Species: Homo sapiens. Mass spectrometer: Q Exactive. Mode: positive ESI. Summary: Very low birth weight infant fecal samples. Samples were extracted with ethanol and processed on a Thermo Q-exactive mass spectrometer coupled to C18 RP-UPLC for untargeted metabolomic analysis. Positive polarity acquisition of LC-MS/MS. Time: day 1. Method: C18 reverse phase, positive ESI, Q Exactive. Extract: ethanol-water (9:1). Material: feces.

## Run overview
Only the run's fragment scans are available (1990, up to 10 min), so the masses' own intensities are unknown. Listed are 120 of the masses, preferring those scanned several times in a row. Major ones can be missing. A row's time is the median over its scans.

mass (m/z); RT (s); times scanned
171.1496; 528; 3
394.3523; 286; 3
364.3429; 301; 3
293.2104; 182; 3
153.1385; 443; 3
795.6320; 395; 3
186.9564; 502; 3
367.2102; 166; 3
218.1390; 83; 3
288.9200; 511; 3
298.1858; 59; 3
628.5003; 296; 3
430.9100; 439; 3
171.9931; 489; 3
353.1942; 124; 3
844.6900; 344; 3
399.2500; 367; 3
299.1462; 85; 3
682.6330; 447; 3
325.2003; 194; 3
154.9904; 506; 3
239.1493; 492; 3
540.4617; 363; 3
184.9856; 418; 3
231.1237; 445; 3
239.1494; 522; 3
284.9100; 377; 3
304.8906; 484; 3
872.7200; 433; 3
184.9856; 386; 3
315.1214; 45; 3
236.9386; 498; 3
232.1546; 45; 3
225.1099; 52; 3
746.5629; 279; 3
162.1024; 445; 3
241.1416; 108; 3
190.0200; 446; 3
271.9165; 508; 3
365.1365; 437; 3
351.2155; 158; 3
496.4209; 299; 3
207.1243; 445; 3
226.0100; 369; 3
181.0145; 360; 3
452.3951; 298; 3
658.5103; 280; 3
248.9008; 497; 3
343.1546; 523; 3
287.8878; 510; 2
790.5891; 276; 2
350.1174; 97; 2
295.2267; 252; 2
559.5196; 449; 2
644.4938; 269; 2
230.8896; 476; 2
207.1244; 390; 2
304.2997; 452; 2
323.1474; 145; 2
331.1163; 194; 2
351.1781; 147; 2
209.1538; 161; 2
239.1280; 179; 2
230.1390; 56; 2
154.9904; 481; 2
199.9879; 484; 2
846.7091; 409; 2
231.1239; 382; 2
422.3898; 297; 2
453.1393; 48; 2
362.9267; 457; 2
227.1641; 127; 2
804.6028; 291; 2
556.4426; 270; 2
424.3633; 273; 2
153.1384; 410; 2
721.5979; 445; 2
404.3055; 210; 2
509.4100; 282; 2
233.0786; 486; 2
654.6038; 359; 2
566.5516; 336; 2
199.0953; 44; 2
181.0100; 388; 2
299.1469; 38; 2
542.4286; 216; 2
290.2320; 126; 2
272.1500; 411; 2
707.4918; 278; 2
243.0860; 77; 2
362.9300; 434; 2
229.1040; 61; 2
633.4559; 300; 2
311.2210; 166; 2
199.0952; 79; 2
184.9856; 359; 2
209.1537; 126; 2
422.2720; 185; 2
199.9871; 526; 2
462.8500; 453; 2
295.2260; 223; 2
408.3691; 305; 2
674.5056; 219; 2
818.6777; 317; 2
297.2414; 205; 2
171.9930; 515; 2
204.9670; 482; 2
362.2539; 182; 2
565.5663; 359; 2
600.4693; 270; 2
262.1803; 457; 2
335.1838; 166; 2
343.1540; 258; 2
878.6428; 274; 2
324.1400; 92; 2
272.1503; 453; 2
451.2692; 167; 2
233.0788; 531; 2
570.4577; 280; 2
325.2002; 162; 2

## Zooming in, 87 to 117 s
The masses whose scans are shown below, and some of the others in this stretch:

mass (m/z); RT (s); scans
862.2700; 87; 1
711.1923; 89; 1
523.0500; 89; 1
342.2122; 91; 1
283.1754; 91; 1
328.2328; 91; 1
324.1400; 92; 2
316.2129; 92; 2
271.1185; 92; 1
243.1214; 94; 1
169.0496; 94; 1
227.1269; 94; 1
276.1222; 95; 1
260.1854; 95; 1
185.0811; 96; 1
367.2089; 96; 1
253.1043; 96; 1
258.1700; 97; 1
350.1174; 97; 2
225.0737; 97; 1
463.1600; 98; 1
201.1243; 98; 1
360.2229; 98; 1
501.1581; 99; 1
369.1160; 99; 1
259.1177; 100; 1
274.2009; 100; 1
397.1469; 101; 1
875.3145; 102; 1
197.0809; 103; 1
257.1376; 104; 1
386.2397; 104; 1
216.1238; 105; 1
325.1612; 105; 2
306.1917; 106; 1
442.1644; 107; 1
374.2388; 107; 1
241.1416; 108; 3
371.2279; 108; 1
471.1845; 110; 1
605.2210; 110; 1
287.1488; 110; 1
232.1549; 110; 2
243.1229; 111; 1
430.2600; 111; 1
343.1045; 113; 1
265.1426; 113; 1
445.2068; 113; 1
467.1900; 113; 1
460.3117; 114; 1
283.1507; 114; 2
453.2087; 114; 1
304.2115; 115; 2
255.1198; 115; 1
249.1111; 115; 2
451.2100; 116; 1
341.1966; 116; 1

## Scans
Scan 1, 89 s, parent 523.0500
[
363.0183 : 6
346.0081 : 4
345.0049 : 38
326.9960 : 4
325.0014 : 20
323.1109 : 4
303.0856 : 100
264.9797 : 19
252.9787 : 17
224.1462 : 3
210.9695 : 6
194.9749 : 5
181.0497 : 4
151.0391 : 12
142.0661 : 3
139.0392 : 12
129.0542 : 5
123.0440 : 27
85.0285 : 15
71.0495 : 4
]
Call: By mass alone: 85.0285 C4H5O2+. Formula candidates: C20H20NaO13S+ 0.09.

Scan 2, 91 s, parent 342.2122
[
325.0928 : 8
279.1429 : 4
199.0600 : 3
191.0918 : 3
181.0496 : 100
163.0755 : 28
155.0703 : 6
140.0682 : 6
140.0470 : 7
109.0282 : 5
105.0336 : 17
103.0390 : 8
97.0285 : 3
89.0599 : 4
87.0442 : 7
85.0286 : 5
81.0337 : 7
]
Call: Best ion formula, uncertain: C14H32NO8+. (p = 0.67).
Annotated peaks: 81.0337 = C5H5O+; 85.0286 = C4H5O2+; 87.0442 = C4H7O2+; 89.0599 = C4H9O2+; 103.0390 = C4H7O3+; 105.0336 = C7H5O+; 109.0282 = C6H5O2+; 155.0703 = C8H11O3+; 163.0755 = C10H11O2+; 181.0496 = C9H9O4+; 279.1429 = C12H23O7+

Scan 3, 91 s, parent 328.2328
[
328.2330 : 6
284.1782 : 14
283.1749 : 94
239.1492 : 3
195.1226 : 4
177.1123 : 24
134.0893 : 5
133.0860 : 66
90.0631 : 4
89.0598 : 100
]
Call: [M+NH4]+ of C14H30O7; best candidate, uncertain: CCOCCOCCOCCOCCOCCOCCO. (p = 0.63).
Candidates for C14H30O7 [M+NH4]+, with the chance of each: CCOCCOCCOCCOCCOCCOCCO, p=63%; other, p=37%
Annotated peaks: 89.0598 = C4H9O2+; 133.0860 = C6H13O3+; 177.1123 = C8H17O4+; 195.1226 = C8H19O5+; 283.1749 = C12H27O7+; 328.2330 = C14H34NO7+ precursor

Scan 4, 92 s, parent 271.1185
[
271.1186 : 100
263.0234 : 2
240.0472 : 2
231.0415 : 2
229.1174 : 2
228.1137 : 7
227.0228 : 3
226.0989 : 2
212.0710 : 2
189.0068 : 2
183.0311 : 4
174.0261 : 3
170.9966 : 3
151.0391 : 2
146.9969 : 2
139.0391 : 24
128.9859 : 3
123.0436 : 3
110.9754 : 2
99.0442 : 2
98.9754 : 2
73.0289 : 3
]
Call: C13H19O6+; most likely C13H18O6 as [M+H]+. No structure assigned. A better scan would help confirm this. (p = 0.74).
Candidates for C13H18O6 [M+H]+, with the chance of each: COC(=O)C1=COC(C)C(C=O)C1CC1OCCO1, p=22%; other, p=78%
Annotated peaks: 73.0289 = C3H5O2+; 99.0442 = C5H7O2+; 123.0436 = C7H7O2+; 139.0391 = C7H7O3+; 151.0391 = C8H7O3+; 271.1186 = C13H19O6+ precursor

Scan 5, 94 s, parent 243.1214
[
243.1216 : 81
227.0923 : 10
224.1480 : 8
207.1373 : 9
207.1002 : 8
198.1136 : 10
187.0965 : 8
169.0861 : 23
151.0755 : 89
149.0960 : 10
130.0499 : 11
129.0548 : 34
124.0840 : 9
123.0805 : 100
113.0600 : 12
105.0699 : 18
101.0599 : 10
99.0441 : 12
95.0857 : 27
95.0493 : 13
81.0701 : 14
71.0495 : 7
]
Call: Best ion formula, uncertain: C12H19O5+. A better scan would help confirm this. (p = 0.67).
Annotated peaks: 71.0495 = C4H7O+; 81.0701 = C6H9+; 95.0493 = C6H7O+; 95.0857 = C7H11+; 99.0441 = C5H7O2+; 101.0599 = C5H9O2+; 105.0699 = C8H9+; 113.0600 = C6H9O2+; 123.0805 = C8H11O+; 129.0548 = C6H9O3+; 149.0960 = C10H13O+; 151.0755 = C9H11O2+; 169.0861 = C9H13O3+; 187.0965 = C9H15O4+; 227.0923 = C11H15O5+; 243.1216 = C12H19O5+ precursor

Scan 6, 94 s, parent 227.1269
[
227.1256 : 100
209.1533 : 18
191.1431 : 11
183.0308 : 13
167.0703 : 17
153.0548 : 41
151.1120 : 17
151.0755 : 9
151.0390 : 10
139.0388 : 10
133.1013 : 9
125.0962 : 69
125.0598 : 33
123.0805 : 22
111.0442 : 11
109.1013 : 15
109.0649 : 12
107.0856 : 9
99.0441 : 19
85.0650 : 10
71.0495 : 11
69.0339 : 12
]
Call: By mass alone: 133.1013 C10H13+, 109.1013 C8H13+, 107.0856 C8H11+, 71.0495 C4H7O+, 69.0339 C4H5O+. Formula candidates: C12H19O4+ 0.20.

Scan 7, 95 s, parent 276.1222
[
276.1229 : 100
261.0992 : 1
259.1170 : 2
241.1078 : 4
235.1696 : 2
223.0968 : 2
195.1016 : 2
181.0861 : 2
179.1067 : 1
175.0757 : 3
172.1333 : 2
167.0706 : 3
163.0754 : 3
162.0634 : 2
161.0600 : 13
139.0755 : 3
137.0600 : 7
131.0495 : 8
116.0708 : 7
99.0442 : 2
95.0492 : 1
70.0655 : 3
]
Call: C15H18NO4+; most likely C15H17NO4 as [M+H]+. No structure assigned. (p = 0.83).
Candidates for C15H17NO4 [M+H]+, with the chance of each: COc1cc(C=CC=[N+]2CCCC2C(=O)[O-])ccc1O, p=51%; other, p=49%
Annotated peaks: 70.0655 = C4H8N+; 95.0492 = C6H7O+; 99.0442 = C5H7O2+; 116.0708 = C5H10NO2+; 131.0495 = C9H7O+; 137.0600 = C8H9O2+; 139.0755 = C8H11O2+; 161.0600 = C10H9O2+; 163.0754 = C10H11O2+; 167.0706 = C9H11O3+; 175.0757 = C11H11O2+; 179.1067 = C11H15O2+; 181.0861 = C10H13O3+; 195.1016 = C11H15O3+; 223.0968 = C12H15O4+; 276.1229 = C15H18NO4+ precursor

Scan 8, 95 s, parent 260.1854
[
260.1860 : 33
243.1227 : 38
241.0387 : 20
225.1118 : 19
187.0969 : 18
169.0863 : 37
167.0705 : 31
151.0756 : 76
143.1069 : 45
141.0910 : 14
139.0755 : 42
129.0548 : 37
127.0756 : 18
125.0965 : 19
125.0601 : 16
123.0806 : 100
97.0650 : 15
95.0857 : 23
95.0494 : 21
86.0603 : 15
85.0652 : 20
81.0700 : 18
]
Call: Best ion formula, uncertain: C13H26NO4+. (p = 0.59).
Annotated peaks: 81.0700 = C6H9+; 85.0652 = C5H9O+; 95.0494 = C6H7O+; 95.0857 = C7H11+; 97.0650 = C6H9O+; 123.0806 = C8H11O+; 125.0601 = C7H9O2+; 125.0965 = C8H13O+; 127.0756 = C7H11O2+; 129.0548 = C6H9O3+; 139.0755 = C8H11O2+; 141.0910 = C8H13O2+; 143.1069 = C8H15O2+; 187.0969 = C9H15O4+; 260.1860 = C13H26NO4+ precursor

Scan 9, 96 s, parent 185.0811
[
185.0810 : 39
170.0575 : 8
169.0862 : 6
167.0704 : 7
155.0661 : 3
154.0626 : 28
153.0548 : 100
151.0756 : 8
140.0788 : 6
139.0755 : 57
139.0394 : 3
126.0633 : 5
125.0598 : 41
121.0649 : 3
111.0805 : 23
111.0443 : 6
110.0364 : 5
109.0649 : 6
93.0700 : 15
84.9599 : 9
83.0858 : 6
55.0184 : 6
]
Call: Composition C9H13O4+; not identified further. A better scan would help confirm this. (p = 0.97).
Annotated peaks: 55.0184 = C3H3O+; 83.0858 = C6H11+; 93.0700 = C7H9+; 109.0649 = C7H9O+; 111.0443 = C6H7O2+; 111.0805 = C7H11O+; 125.0598 = C7H9O2+; 139.0755 = C8H11O2+; 153.0548 = C8H9O3+; 154.0626 = C8H10O3+•; 167.0704 = C9H11O3+; 185.0810 = C9H13O4+ precursor

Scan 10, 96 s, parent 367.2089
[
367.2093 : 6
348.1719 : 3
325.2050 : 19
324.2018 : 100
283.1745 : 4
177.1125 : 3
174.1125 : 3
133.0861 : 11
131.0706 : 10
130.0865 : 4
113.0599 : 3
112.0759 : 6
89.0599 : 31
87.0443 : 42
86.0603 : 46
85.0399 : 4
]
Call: Precursor loses HNCO to 324.2018. By mass alone: 131.0706 C6H11O3+, 89.0599 C4H9O2+, 87.0443 C4H7O2+, 86.0603 C4H8NO+. Commonly read as 89.0599 (polyethylene glycol unit), though other structures fit.

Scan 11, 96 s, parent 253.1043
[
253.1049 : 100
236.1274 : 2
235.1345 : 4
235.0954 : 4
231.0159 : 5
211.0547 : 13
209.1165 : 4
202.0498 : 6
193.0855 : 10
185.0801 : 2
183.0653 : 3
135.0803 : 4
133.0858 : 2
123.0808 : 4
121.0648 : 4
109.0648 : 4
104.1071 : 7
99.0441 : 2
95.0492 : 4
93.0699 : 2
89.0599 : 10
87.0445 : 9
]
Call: Best ion formula, uncertain: C11H18NaO5+. A better scan would help confirm this. (p = 0.81).
Annotated peaks: 87.0445 = C4H7O2+; 89.0599 = C4H9O2+; 93.0699 = C7H9+; 95.0492 = C6H7O+; 99.0441 = C5H7O2+; 109.0648 = C7H9O+; 121.0648 = C8H9O+; 123.0808 = C8H11O+; 133.0858 = C6H13O3+; 135.0803 = C9H11O+; 183.0653 = C9H11O4+; 185.0801 = C9H13O4+; 193.0855 = C11H13O3+; 235.0954 = C11H16NaO4+; 253.1049 = C11H18NaO5+ precursor

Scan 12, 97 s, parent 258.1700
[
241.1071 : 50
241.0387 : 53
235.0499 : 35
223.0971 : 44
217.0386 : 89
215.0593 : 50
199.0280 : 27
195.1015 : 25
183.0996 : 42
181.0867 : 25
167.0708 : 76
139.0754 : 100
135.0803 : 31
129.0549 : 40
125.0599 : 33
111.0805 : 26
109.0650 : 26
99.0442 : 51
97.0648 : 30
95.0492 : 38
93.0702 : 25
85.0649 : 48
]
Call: C13H24NO4+; most likely C13H20O4 as [M+NH4]+. No structure assigned. (p = 0.84).
Annotated peaks: 85.0649 = C5H9O+; 93.0702 = C7H9+; 95.0492 = C6H7O+; 97.0648 = C6H9O+; 99.0442 = C5H7O2+; 109.0650 = C7H9O+; 111.0805 = C7H11O+; 125.0599 = C7H9O2+; 129.0549 = C6H9O3+; 135.0803 = C9H11O+; 139.0754 = C8H11O2+; 181.0867 = C10H13O3+; 195.1015 = C11H15O3+

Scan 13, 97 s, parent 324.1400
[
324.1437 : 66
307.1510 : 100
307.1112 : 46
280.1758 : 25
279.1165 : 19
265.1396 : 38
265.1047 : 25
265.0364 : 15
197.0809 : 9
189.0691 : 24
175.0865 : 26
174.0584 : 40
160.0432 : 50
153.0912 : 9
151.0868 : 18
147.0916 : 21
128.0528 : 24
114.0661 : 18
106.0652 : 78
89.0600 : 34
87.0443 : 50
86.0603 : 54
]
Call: By mass alone: 114.0661 C4H8N3O+, 106.0652 C7H8N+, 89.0600 C4H9O2+, 87.0443 C4H7O2+, 86.0603 C4H8NO+. Commonly read as 89.0600 (polyethylene glycol unit), though other structures fit.

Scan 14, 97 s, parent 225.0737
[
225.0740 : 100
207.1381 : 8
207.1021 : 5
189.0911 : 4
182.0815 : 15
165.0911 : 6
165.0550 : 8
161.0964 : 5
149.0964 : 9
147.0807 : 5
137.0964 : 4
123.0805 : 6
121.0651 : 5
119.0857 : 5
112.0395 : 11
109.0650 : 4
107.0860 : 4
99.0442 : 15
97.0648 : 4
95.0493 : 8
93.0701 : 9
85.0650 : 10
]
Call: C9H14NaO5+; most likely C9H14O5 as [M+Na]+. No structure assigned. (p = 0.75).
Annotated peaks: 85.0650 = C5H9O+; 93.0701 = C7H9+; 95.0493 = C6H7O+; 97.0648 = C6H9O+; 99.0442 = C5H7O2+; 107.0860 = C8H11+; 109.0650 = C7H9O+; 121.0651 = C8H9O+; 123.0805 = C8H11O+; 165.0550 = C9H9O3+; 225.0740 = C9H14NaO5+ precursor

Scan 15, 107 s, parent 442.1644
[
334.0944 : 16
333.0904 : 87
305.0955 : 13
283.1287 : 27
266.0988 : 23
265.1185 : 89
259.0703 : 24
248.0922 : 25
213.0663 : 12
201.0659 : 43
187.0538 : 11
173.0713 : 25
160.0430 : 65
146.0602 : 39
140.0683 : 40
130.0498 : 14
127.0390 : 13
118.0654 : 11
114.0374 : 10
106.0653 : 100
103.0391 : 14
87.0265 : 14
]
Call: C19H28N3O7S+; most likely C19H27N3O7S as [M+H]+. No structure assigned. (p = 0.98).
Candidates for C19H27N3O7S [M+H]+, with the chance of each: CC1(C)SC(C(NC(=O)C(N)c2ccccc2)C(=O)OCC(O)CO)NC1C(=O)O (in silico), p=17%; CC1(C)SC(C(NC(=O)C(N)c2ccccc2)C(=O)O)NC1C(=O)OCC(O)CO (in silico), p=3%; other, p=80%
Annotated peaks: 87.0265 = C4H7S+; 103.0391 = C4H7O3+; 106.0653 = C7H8N+; 114.0374 = C5H8NS+; 118.0654 = C8H8N+; 127.0390 = C6H7O3+; 130.0498 = C5H8NO3+; 146.0602 = C9H8NO+; 160.0430 = C6H10NO2S+; 173.0713 = C10H9N2O+; 201.0659 = C11H9N2O2+; 213.0663 = C12H9N2O2+; 248.0922 = C13H14NO4+; 259.0703 = C13H11N2O4+; 265.1185 = C13H17N2O4+; 283.1287 = C13H19N2O5+; 305.0955 = C15H17N2O3S+; 333.0904 = C16H17N2O4S+

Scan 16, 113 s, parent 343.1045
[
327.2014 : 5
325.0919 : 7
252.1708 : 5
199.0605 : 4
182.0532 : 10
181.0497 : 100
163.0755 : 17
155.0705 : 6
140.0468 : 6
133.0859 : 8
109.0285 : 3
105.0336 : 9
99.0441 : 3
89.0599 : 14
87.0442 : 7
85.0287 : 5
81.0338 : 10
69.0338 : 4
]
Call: [M+H-H2O]+ of C15H20O10; a weak lead is COc1cc(C(=O)OCC2OC(O)C(O)C(O)C2O)cc(OC)c1O or something close to it. (p = 0.54). Class: Tannins.
Annotated peaks: 81.0338 = C5H5O+; 85.0287 = C4H5O2+; 87.0442 = C4H7O2+; 89.0599 = C4H9O2+; 105.0336 = C7H5O+; 133.0859 = C6H13O3+; 155.0705 = C8H11O3+; 163.0755 = C10H11O2+; 181.0497 = C9H9O4+; 325.0919 = C15H17O8+

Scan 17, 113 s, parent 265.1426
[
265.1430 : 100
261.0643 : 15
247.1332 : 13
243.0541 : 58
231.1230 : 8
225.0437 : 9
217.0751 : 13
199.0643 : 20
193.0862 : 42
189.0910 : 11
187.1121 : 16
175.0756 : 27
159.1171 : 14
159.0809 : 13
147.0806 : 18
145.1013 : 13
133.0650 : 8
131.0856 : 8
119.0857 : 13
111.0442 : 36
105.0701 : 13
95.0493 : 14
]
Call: Composition C15H21O4+; not identified further. A better scan would help confirm this. (p = 0.96).
Annotated peaks: 95.0493 = C6H7O+; 105.0701 = C8H9+; 111.0442 = C6H7O2+; 119.0857 = C9H11+; 131.0856 = C10H11+; 133.0650 = C9H9O+; 145.1013 = C11H13+; 147.0806 = C10H11O+; 159.0809 = C11H11O+; 159.1171 = C12H15+; 175.0756 = C11H11O2+; 187.1121 = C13H15O+; 189.0910 = C12H13O2+; 193.0862 = C11H13O3+; 247.1332 = C15H19O3+; 265.1430 = C15H21O4+ precursor

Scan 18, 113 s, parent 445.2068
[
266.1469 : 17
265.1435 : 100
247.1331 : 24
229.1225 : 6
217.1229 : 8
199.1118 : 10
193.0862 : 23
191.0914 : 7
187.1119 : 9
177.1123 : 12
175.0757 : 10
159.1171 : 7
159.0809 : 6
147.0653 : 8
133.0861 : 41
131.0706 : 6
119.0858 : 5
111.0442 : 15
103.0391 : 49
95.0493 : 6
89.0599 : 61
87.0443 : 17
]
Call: [M+H]+ of C21H32O10; a weak lead is dihydrophaseic acid 4-O-glucoside, CC(C=CC1(O)C2(C)COC1(C)CC(OC1OC(CO)C(O)C(O)C1O)C2)=CC(=O)O or something close to it. (p = 0.57).
Candidates for C21H32O10 [M+H]+, with the chance of each: dihydrophaseic acid 4-O-glucoside, CC(C=CC1(O)C2(C)COC1(C)CC(OC1OC(CO)C(O)C(O)C1O)C2)=CC(=O)O, p=27%; other, p=73%
Annotated peaks: 87.0443 = C4H7O2+; 89.0599 = C4H9O2+; 95.0493 = C6H7O+; 103.0391 = C4H7O3+; 111.0442 = C6H7O2+; 119.0858 = C9H11+; 131.0706 = C6H11O3+; 133.0861 = C6H13O3+; 147.0653 = C6H11O4+; 159.0809 = C11H11O+; 159.1171 = C12H15+; 175.0757 = C11H11O2+; 177.1123 = C8H17O4+; 187.1119 = C13H15O+; 191.0914 = C8H15O5+; 193.0862 = C11H13O3+; 199.1118 = C14H15O+; 217.1229 = C14H17O2+; 229.1225 = C15H17O2+; 247.1331 = C15H19O3+; 265.1435 = C15H21O4+

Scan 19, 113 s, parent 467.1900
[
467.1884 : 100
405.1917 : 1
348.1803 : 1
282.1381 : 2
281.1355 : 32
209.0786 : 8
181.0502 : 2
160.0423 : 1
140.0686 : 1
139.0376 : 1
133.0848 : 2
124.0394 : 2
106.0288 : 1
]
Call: Comes out with scan 18, and together they fit one molecule, C21H32O10, as [M+H]+ there and [M+Na]+ here. [M+Na]+ of C21H32O10; a weak lead is dihydrophaseic acid 4-O-glucoside, CC(C=CC1(O)C2(C)COC1(C)CC(OC1OC(CO)C(O)C(O)C1O)C2)=CC(=O)O or something close to it. This ion alone may not settle the call. (p = 0.53).
Annotated peaks: 181.0502 = C9H9O4+; 209.0786 = C9H14NaO4+; 281.1355 = C13H22NaO5+; 467.1884 = C21H32NaO10+ precursor

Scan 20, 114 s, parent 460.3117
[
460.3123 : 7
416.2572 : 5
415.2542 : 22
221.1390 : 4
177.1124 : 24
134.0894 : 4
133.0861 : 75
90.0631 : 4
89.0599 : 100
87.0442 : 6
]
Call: [M+NH4]+ of C20H42O10; best candidate, uncertain: PEG-10EO, CCOCCOCCOCCOCCOCCOCCOCCOCCOCCO. (p = 0.55). Class: Organooxygen compounds.
Candidates for C20H42O10 [M+NH4]+, with the chance of each: PEG-10EO, CCOCCOCCOCCOCCOCCOCCOCCOCCOCCO, p=55%; other, p=45%
Annotated peaks: 87.0442 = C4H7O2+; 89.0599 = C4H9O2+; 133.0861 = C6H13O3+; 177.1124 = C8H17O4+; 221.1390 = C10H21O5+; 415.2542 = C18H39O10+; 460.3123 = C20H46NO10+ precursor

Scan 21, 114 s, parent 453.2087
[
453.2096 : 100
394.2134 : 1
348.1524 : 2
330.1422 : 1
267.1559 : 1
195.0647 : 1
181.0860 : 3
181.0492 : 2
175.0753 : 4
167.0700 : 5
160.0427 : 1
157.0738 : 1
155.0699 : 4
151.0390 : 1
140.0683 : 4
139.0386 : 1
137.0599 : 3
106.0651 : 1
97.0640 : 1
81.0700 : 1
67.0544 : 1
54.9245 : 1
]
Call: [M+K]+ of C18H38O10; best candidate, uncertain: Nonaethylene glycol, OCCOCCOCCOCCOCCOCCOCCOCCOCCO. This ion alone may not settle the call. (p = 0.50).
Annotated peaks: 67.0544 = C5H7+; 81.0700 = C6H9+; 97.0640 = C6H9O+; 137.0599 = C8H9O2+; 139.0386 = C7H7O3+; 151.0390 = C8H7O3+; 155.0699 = C8H11O3+; 167.0700 = C9H11O3+; 175.0753 = C11H11O2+; 181.0492 = C9H9O4+; 181.0860 = C10H13O3+; 195.0647 = C10H11O4+; 453.2096 = C18H38KO10+ precursor

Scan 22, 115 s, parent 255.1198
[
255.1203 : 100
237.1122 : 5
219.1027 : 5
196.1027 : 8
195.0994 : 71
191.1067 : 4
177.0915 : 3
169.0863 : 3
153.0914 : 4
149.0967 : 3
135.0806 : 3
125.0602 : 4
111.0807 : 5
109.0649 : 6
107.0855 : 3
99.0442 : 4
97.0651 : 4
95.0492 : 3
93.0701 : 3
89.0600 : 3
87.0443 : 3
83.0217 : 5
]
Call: Best ion formula, uncertain: C11H20NaO5+. (p = 0.74).
Annotated peaks: 87.0443 = C4H7O2+; 89.0600 = C4H9O2+; 93.0701 = C7H9+; 95.0492 = C6H7O+; 97.0651 = C6H9O+; 99.0442 = C5H7O2+; 107.0855 = C8H11+; 109.0649 = C7H9O+; 111.0807 = C7H11O+; 125.0602 = C7H9O2+; 135.0806 = C9H11O+; 149.0967 = C10H13O+; 153.0914 = C9H13O2+; 169.0863 = C9H13O3+; 177.0915 = C11H13O2+; 195.0994 = C9H16NaO3+; 255.1203 = C11H20NaO5+ precursor

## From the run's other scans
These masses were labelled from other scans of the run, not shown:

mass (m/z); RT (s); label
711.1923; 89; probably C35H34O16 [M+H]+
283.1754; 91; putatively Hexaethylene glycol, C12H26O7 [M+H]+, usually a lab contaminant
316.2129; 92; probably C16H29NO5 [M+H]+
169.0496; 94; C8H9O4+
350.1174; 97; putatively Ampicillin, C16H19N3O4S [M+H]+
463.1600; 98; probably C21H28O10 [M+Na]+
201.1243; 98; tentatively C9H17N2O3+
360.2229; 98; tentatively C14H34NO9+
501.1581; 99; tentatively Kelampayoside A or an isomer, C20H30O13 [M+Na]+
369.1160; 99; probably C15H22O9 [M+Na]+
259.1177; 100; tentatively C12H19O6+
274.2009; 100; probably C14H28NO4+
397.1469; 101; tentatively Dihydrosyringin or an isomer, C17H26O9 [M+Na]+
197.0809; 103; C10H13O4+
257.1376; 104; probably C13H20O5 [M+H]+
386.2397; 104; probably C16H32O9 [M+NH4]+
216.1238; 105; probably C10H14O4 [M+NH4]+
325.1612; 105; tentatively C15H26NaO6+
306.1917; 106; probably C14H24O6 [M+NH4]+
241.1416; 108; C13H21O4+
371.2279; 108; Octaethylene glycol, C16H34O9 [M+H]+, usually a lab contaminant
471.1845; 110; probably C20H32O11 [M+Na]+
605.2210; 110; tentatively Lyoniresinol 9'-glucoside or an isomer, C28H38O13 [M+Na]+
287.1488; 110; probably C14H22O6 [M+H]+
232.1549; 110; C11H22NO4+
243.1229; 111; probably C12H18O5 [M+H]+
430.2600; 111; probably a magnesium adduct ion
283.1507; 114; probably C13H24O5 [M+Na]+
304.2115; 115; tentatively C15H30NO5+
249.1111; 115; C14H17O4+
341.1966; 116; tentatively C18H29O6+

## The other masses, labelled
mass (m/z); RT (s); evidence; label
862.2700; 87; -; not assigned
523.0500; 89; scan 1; not assigned
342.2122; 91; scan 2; tentatively C14H32NO8+
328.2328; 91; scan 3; tentatively CCOCCOCCOCCOCCOCCOCCO, C14H30O7 [M+NH4]+, usually a lab contaminant
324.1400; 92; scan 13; not assigned
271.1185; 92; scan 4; probably C13H18O6 [M+H]+
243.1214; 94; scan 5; tentatively C12H19O5+
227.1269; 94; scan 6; not assigned
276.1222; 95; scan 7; probably C15H17NO4 [M+H]+
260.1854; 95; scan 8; tentatively C13H26NO4+
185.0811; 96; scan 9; probably C9H13O4+
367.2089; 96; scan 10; not assigned
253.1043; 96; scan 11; tentatively C11H18NaO5+
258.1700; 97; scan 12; probably C13H20O4 [M+NH4]+
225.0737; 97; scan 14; probably C9H14O5 [M+Na]+
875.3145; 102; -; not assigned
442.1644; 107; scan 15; probably C19H27N3O7S [M+H]+
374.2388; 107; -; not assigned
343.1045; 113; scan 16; tentatively COc1cc(C(=O)OCC2OC(O)C(O)C(O)C2O)cc(OC)c1O or an isomer, C15H20O10 [M+H-H2O]+
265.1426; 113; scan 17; probably C15H21O4+
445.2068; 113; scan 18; tentatively dihydrophaseic acid 4-O-glucoside or an isomer, C21H32O10 [M+H]+
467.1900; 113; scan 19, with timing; probably [M+Na]+ of the molecule that gives 445.2068 (tentatively dihydrophaseic acid 4-O-glucoside or an isomer)
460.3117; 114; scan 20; tentatively PEG-10EO, C20H42O10 [M+NH4]+, usually a lab contaminant
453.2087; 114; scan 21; tentatively Nonaethylene glycol, C18H38O10 [M+K]+, usually a lab contaminant
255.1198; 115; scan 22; tentatively C11H20NaO5+
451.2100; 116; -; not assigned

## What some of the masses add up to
- At 113 s, 2 masses probably come from one molecule, tentatively dihydrophaseic acid 4-O-glucoside or an isomer (C21H32O10): 445.2068 [M+H]+ and 467.1900 [M+Na]+.